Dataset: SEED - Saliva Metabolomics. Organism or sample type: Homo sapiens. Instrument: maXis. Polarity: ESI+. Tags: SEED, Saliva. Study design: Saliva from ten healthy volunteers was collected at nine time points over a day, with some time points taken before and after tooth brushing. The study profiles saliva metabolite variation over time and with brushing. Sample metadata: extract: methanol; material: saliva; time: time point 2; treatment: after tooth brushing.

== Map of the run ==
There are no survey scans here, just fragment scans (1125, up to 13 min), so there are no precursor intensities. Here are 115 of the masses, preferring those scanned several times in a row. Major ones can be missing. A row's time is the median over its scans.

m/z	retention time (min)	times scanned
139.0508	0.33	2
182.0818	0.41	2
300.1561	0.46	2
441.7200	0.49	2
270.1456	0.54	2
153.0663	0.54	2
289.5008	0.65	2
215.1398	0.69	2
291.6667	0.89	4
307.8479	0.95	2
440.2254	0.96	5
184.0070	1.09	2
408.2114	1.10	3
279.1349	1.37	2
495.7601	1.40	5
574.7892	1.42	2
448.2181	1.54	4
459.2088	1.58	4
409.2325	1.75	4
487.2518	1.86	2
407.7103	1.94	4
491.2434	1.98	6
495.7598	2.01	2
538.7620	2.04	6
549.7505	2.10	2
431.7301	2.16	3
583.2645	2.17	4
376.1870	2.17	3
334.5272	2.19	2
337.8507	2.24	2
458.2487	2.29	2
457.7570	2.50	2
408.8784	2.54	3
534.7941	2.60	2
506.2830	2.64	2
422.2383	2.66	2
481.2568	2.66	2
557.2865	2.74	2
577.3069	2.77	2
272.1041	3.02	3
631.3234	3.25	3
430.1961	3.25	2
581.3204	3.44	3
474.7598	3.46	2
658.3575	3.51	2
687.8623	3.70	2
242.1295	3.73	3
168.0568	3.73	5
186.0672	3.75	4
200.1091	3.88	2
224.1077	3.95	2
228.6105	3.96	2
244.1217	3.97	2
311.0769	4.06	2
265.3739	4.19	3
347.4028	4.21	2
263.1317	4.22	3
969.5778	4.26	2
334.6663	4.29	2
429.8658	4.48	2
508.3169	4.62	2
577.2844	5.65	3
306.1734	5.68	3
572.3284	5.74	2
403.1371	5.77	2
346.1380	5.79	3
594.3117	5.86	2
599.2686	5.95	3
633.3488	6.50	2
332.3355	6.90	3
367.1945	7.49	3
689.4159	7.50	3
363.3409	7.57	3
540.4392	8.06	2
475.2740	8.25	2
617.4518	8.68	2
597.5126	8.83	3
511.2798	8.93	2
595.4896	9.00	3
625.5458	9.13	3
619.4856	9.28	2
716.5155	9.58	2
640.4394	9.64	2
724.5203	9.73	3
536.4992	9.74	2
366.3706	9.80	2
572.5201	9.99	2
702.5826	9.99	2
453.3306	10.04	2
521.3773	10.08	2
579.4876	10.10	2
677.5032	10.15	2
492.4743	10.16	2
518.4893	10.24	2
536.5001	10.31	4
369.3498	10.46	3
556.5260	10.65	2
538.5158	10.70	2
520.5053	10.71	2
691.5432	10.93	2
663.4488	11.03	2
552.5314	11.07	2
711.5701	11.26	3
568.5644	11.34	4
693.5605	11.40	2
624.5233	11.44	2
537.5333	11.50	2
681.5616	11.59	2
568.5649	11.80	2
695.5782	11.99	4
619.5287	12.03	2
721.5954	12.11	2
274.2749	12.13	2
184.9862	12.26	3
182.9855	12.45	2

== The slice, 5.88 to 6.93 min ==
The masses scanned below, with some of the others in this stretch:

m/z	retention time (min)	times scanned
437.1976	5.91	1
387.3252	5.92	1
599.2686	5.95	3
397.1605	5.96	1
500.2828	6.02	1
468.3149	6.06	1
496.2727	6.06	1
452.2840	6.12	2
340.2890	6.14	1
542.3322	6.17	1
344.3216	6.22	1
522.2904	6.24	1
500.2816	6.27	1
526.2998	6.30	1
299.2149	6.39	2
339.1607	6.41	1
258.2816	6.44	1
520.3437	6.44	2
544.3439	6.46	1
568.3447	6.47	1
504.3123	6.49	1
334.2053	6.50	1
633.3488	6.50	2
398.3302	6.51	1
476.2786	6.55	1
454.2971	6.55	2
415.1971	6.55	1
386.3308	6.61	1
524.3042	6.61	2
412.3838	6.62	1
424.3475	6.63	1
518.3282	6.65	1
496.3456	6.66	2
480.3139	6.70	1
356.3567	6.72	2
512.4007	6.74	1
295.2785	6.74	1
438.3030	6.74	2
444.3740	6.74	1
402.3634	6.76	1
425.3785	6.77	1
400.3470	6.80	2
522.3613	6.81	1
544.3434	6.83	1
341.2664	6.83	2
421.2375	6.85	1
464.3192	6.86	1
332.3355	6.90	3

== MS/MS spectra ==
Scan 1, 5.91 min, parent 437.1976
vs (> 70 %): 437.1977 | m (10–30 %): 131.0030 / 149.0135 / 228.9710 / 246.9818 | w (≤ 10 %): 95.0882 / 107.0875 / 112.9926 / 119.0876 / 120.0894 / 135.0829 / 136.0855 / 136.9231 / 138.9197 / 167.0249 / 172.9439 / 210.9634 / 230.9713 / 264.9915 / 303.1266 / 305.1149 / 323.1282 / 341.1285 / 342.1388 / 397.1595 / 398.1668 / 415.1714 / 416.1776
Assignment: Tentative composition C24H30NaO6+. This scan alone may not settle the call.

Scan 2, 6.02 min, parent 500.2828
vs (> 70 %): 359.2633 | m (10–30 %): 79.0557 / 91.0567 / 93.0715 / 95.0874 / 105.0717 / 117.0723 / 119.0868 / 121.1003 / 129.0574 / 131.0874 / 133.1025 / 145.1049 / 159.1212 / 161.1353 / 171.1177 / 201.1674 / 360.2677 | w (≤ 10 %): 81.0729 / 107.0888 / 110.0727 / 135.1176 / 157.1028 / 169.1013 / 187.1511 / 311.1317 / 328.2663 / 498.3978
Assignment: Composition C25H43NO7P+; not identified further.

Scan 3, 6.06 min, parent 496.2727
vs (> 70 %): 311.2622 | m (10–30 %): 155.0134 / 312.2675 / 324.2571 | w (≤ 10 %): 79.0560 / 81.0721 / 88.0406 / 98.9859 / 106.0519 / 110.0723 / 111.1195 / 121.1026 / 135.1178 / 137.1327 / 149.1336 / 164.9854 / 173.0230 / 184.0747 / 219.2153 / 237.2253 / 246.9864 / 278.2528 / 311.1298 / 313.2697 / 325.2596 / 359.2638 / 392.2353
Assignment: Composition C22H43NO9P+; not identified further.

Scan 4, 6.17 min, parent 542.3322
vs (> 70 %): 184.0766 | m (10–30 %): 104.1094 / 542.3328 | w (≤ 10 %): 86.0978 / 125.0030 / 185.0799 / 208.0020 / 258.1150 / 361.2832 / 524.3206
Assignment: Likely the lipid LPC 20:5 (C28H48NO7P, [M+H]+).
Peaks: 86.0978 = C5H12N+; 184.0766 = C12H10NO+

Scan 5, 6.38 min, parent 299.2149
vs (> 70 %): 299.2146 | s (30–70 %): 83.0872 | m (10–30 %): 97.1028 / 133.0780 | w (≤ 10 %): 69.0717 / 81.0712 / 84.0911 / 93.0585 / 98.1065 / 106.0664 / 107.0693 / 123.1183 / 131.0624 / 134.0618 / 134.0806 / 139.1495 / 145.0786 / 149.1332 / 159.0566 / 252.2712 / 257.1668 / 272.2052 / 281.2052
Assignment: [M+H]+ of C19H26N2O; best candidate, uncertain: CC1CCC(C(C)C)C(C(=O)Nc2ccc(CC#N)cc2)C1. This scan alone may not settle the call.
Peaks: 69.0717 = C5H9+; 81.0712 = C6H9+; 83.0872 = C6H11+; 97.1028 = C7H13+; 106.0664 = C7H8N+ loss of C12H19NO; 139.1495 = C10H19+ loss of C9H8N2O; 159.0566 = C9H7N2O+ loss of C10H20; 257.1668 = C16H21N2O+ loss of C3H6; 299.2146 = C19H27N2O+ precursor
Ranked candidates for C19H26N2O [M+H]+: CC1CCC(C(C)C)C(C(=O)Nc2ccc(CC#N)cc2)C1: 0.59; none of these: 0.41

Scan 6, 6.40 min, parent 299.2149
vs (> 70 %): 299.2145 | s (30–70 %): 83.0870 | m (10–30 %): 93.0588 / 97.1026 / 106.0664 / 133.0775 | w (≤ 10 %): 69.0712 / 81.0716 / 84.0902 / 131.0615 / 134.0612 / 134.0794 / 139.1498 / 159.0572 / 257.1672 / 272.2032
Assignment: Tentative composition C19H27N2O+. This scan alone may not settle the call.
Peaks: 69.0712 = C5H9+; 81.0716 = C6H9+; 83.0870 = C6H11+; 97.1026 = C7H13+; 106.0664 = C7H8N+ loss of C12H19NO; 133.0775 = C8H9N2+ loss of C11H18O; 139.1498 = C10H19+ loss of C9H8N2O; 299.2145 = C19H27N2O+ precursor
Ranked candidates for C19H26N2O [M+H]+: CC1CCC(C(C)C)C(C(=O)Nc2ccc(CC#N)cc2)C1: 0.38; none of these: 0.62

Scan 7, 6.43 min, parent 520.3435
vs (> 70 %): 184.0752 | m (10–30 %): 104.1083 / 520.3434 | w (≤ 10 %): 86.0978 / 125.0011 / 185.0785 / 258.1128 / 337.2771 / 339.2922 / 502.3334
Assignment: Likely formula C26H50NO7P ([M+H]+, ion C26H51NO7P+). Likely class: Glycerophospholipids.
Peaks: 104.1083 = C5H14NO+; 125.0011 = C2H6O4P+; 502.3334 = C26H49NO6P+ loss of H2O; 520.3434 = C26H51NO7P+ precursor

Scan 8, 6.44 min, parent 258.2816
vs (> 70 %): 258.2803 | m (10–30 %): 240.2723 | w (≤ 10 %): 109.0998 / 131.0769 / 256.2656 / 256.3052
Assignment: Tentative composition C16H36NO+. This scan alone may not settle the call.

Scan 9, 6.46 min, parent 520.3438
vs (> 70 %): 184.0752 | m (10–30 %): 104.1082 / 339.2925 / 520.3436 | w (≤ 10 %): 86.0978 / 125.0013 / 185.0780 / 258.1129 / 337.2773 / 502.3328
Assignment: Likely formula C26H50NO7P ([M+H]+, ion C26H51NO7P+). Likely class: Glycerophospholipids.
Peaks: 86.0978 = C5H12N+; 104.1082 = C5H14NO+; 125.0013 = C2H6O4P+; 520.3436 = C26H51NO7P+ precursor

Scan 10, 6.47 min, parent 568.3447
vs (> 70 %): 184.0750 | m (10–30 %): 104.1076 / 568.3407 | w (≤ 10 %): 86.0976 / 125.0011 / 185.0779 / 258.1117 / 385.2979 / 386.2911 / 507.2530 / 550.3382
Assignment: Tentatively the lipid LPC 22:6 (C30H50NO7P, [M+H]+).
Peaks: 86.0976 = C5H12N+; 104.1076 = C5H14NO+; 125.0011 = C2H6O4P+; 568.3407 = C30H51NO7P+ precursor

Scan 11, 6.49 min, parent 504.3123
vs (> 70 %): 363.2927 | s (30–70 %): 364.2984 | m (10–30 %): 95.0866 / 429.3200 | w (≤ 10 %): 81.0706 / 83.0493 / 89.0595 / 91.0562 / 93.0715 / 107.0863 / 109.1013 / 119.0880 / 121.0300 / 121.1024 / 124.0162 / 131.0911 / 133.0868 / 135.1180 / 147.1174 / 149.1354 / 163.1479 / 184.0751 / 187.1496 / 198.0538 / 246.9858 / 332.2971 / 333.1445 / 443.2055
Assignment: Tentative composition C25H47NO7P+. Likely class: Glycerophospholipids. This scan alone may not settle the call.
Peaks: 81.0706 = C6H9+; 93.0715 = C7H9+; 95.0866 = C7H11+; 107.0863 = C8H11+; 121.1024 = C9H13+; 135.1180 = C10H15+; 332.2971 = C22H38NO+ loss of C3H9O6P; 363.2927 = C23H39O3+ loss of C2H8NO4P

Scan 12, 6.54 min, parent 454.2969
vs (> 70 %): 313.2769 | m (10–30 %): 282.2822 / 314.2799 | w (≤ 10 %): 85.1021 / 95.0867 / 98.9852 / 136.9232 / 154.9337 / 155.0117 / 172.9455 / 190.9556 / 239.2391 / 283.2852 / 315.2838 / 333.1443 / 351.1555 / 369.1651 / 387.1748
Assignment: Likely the lipid LPE 16:0 (C21H44NO7P, [M+H]+).
Peaks: 282.2822 = C18H36NO+ loss of C3H9O6P; 313.2769 = C19H37O3+ loss of C2H8NO4P

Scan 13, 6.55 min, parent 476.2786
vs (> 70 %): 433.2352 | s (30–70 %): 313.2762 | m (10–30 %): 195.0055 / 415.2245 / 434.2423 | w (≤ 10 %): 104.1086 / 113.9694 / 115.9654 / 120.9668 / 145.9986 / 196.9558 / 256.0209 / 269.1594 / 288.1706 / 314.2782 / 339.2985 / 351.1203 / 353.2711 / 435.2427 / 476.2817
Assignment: Comes out with scan 12, and the two masses fit one molecule, C21H44NO7P, as [M+H]+ there and [M+Na]+ here. Tentatively the lipid LPE 16:0 (C21H44NO7P, [M+Na]+).
Peaks: 120.9668 = C2H2O4P+; 313.2762 = C19H37O3+ loss of C2H7NNaO4P; 415.2245 = C19H37NaO6P+ loss of C2H7NO; 433.2352 = C19H39NaO7P+ loss of C2H5N

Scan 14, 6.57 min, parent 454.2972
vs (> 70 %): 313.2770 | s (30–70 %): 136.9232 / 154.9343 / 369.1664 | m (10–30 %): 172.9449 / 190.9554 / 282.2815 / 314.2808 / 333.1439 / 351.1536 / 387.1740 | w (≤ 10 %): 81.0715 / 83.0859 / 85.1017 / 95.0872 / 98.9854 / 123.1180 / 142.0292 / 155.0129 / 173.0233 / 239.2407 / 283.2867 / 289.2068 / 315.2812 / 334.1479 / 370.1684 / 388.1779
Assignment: Tentative composition C21H45NO7P+. This scan alone may not settle the call. Much of the strong signal is not assigned to this ion.

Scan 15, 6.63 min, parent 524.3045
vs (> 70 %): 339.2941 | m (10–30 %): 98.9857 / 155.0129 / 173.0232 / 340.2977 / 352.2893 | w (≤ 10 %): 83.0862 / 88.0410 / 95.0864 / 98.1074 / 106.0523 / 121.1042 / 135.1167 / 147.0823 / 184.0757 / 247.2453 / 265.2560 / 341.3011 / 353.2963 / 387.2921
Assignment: Composition C24H47NO9P+; not identified further.

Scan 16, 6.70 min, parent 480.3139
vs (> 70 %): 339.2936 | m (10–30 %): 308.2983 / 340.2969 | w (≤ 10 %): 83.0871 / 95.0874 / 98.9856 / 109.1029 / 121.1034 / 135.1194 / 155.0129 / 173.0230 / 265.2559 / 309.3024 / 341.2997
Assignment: Composition C23H47NO7P+; not identified further. Much of the strong signal is not assigned to this ion.

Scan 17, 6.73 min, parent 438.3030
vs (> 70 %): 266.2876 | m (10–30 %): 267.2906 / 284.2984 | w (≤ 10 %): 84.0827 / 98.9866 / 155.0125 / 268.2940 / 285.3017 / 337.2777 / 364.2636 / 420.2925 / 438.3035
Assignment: Composition C21H45NO6P+; not identified further.

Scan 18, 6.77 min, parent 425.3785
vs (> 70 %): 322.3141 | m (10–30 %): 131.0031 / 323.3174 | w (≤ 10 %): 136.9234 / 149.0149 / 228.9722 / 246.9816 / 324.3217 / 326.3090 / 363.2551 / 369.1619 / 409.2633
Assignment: Tentatively CCCCCCCCC=CCCCCCCCC(=O)NCCC[N+](C)(C)CC(=O)[O-] or a related isomer (C25H48N2O3, [M+H]+). Likely class: Carboxylic acids and derivatives.
Peaks: 322.3141 = C21H40NO+ loss of C4H9NO2

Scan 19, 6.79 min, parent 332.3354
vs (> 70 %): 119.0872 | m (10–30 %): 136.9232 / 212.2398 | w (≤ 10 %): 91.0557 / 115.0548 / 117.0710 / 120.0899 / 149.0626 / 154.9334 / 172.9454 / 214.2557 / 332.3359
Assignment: Likely dodecyl-[(4-ethylphenyl)methyl]-dimethylazanium, CCCCCCCCCCCC[N+](C)(C)Cc1ccc(CC)cc1 or a close isomer (C23H42N, [M]+). Likely class: Benzene and substituted derivatives.
Peaks: 91.0557 = C7H7+; 117.0710 = C9H9+; 119.0872 = C9H11+

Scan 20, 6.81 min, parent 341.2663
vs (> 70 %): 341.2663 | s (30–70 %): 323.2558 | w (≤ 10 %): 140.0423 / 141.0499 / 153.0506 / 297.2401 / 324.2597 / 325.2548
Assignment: Tentative composition C20H37O4+. Possibly formed in the source.
Peaks: 297.2401 = C18H33O3+ loss of C2H4O; 323.2558 = C20H35O3+ loss of H2O; 341.2663 = C20H37O4+ precursor

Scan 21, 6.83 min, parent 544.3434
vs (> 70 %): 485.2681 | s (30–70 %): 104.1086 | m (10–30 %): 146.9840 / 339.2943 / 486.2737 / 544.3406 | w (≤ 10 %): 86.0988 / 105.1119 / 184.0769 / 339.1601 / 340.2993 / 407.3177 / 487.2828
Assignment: Tentatively the lipid LPC 18:1 (C26H52NO7P, [M+Na]+).
Peaks: 104.1086 = C5H14NO+; 146.9840 = C4H4O4P+; 485.2681 = C23H43NaO7P+ loss of C3H9N; 487.2828 = C23H45NaO7P+ loss of C3H7N; 544.3406 = C26H52NNaO7P+ precursor

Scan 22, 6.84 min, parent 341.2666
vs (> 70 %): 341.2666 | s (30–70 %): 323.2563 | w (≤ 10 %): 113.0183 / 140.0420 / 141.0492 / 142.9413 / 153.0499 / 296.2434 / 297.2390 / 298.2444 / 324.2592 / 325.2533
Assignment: Tentative composition C20H37O4+. Possibly formed in the source.
Peaks: 297.2390 = C18H33O3+ loss of C2H4O; 323.2563 = C20H35O3+ loss of H2O; 341.2666 = C20H37O4+ precursor

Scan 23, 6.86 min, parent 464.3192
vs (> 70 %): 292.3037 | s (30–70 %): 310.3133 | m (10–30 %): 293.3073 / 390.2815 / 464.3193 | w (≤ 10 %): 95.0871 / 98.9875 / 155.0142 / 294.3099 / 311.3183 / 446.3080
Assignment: Likely formula C23H46NO6P ([M+H]+, ion C23H47NO6P+).

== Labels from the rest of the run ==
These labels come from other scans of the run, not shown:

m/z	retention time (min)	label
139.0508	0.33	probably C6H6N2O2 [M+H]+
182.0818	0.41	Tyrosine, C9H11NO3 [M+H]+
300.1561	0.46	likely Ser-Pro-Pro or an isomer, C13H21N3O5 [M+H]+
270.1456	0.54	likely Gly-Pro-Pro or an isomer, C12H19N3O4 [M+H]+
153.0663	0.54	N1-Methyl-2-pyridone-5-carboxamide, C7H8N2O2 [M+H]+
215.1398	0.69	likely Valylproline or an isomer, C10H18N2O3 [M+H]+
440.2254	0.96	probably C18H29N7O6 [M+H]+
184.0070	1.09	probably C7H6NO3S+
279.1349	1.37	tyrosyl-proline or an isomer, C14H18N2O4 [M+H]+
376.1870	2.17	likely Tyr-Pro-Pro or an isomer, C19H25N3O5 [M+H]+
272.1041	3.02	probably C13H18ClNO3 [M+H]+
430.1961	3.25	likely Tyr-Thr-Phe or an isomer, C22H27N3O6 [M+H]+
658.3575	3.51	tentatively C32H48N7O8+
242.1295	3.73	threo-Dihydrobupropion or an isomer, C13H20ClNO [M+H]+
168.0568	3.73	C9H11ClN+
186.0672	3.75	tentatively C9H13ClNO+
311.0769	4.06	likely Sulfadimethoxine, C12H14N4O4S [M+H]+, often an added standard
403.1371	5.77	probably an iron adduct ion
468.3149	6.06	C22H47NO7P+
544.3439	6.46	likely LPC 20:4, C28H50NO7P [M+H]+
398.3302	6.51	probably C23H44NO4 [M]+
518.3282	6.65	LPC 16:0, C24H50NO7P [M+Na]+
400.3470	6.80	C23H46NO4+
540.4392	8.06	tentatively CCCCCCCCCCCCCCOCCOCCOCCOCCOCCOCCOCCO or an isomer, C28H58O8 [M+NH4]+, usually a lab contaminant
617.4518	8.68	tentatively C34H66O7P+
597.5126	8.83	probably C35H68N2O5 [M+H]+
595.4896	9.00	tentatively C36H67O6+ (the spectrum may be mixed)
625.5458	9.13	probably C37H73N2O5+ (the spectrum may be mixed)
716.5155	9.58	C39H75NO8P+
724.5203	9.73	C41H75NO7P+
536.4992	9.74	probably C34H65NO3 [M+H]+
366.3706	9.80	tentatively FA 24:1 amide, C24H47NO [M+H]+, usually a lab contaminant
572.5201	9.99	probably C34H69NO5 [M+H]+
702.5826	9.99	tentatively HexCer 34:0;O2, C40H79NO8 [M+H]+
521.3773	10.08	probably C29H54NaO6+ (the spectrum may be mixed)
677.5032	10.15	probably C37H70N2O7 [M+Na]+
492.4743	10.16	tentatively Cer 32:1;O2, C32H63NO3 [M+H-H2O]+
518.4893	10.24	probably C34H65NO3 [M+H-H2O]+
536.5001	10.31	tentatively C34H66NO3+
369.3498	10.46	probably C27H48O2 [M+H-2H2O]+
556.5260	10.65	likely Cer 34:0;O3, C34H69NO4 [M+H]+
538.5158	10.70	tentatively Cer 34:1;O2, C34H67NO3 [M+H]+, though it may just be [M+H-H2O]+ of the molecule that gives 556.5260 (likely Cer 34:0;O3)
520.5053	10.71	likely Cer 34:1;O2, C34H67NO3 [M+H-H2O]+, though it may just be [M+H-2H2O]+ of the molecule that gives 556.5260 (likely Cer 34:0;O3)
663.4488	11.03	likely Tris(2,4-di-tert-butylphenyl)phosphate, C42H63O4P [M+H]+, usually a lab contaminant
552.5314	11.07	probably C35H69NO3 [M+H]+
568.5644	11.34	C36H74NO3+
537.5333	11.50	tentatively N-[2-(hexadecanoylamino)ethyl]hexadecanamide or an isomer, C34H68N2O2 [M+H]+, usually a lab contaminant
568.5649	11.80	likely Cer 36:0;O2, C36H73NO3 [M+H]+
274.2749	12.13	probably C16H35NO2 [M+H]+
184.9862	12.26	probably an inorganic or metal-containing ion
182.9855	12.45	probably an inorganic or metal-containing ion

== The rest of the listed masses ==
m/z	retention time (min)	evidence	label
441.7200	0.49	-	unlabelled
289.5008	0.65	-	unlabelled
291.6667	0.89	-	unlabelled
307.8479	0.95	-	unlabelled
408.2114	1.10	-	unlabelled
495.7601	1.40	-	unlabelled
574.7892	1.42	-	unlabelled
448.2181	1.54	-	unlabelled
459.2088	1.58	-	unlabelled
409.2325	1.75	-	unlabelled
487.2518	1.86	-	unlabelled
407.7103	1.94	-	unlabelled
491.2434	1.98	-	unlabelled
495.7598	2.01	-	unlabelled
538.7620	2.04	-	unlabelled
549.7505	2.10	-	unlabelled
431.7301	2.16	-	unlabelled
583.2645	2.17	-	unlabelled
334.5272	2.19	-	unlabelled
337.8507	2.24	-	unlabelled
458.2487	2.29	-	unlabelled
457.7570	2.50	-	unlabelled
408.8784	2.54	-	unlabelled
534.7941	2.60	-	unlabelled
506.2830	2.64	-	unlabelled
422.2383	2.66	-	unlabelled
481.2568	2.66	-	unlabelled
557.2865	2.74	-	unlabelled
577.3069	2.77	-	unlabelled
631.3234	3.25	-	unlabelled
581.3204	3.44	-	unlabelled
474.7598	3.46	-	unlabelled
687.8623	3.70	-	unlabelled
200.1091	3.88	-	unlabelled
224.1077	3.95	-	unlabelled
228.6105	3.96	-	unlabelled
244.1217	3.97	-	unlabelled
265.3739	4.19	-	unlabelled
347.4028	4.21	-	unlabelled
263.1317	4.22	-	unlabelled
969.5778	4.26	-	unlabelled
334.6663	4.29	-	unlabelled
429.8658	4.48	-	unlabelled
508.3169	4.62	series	likely a PEG-type polymer or detergent, one of a series 44.026 Da apart in neutral mass
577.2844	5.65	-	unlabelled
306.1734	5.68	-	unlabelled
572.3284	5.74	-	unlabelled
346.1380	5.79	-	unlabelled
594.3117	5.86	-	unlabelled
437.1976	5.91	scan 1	tentatively C24H30NaO6+
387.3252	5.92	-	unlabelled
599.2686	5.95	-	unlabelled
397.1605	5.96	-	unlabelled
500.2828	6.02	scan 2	probably C25H43NO7P+
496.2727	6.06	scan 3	probably C22H43NO9P+
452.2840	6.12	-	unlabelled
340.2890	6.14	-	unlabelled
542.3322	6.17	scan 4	likely LPC 20:5, C28H48NO7P [M+H]+
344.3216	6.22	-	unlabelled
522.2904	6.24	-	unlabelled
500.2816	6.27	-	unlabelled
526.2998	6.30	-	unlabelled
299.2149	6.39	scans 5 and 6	tentatively CC1CCC(C(C)C)C(C(=O)Nc2ccc(CC#N)cc2)C1, C19H26N2O [M+H]+
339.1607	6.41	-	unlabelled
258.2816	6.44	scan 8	tentatively C16H36NO+
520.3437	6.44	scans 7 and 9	probably C26H50NO7P [M+H]+
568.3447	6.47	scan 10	tentatively LPC 22:6, C30H50NO7P [M+H]+
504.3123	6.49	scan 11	tentatively C25H47NO7P+
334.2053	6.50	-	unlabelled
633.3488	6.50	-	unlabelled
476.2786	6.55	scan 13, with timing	probably [M+Na]+ of the molecule that gives 454.2971 (likely LPE 16:0)
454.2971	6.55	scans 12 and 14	likely LPE 16:0, C21H44NO7P [M+H]+
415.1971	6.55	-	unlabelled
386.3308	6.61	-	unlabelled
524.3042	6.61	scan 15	probably C24H47NO9P+
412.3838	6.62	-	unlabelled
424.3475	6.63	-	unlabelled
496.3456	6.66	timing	probably [M+H]+ of the molecule that gives 518.3282 (LPC 16:0)
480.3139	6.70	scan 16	probably C23H47NO7P+ (the spectrum may be mixed)
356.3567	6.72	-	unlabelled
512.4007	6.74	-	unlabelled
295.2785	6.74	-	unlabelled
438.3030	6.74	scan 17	probably C21H45NO6P+
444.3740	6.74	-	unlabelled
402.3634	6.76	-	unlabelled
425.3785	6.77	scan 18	tentatively CCCCCCCCC=CCCCCCCCC(=O)NCCC[N+](C)(C)CC(=O)[O-] or an isomer, C25H48N2O3 [M+H]+, usually a lab contaminant
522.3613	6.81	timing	probably [M+H]+ of the molecule that gives 544.3434 (tentatively LPC 18:1)
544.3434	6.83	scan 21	tentatively LPC 18:1, C26H52NO7P [M+Na]+
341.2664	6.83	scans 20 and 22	tentatively C20H37O4+
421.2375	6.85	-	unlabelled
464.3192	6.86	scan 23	probably C23H46NO6P [M+H]+
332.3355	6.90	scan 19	likely dodecyl-[(4-ethylphenyl)methyl]-dimethylazanium or an isomer, C23H42N [M]+, usually a lab contaminant
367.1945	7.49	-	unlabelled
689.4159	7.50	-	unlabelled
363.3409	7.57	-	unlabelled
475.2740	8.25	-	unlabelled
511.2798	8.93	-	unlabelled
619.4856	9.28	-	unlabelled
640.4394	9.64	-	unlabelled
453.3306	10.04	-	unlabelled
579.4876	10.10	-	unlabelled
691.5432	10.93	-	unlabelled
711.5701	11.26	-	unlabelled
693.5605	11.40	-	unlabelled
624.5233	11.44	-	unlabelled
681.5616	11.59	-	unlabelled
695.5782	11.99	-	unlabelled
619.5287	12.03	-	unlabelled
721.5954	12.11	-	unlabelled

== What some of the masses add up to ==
- At 6.55 min, 2 masses probably come from one molecule, likely LPE 16:0 (C21H44NO7P): 454.2971 [M+H]+ and 476.2786 [M+Na]+.
- At 6.65 min, 2 masses probably come from one molecule, LPC 16:0 (C24H50NO7P): 518.3282 [M+Na]+ and 496.3456 [M+H]+.
- At 6.83 min, 2 masses probably come from one molecule, tentatively LPC 18:1 (C26H52NO7P): 544.3434 [M+Na]+ and 522.3613 [M+H]+.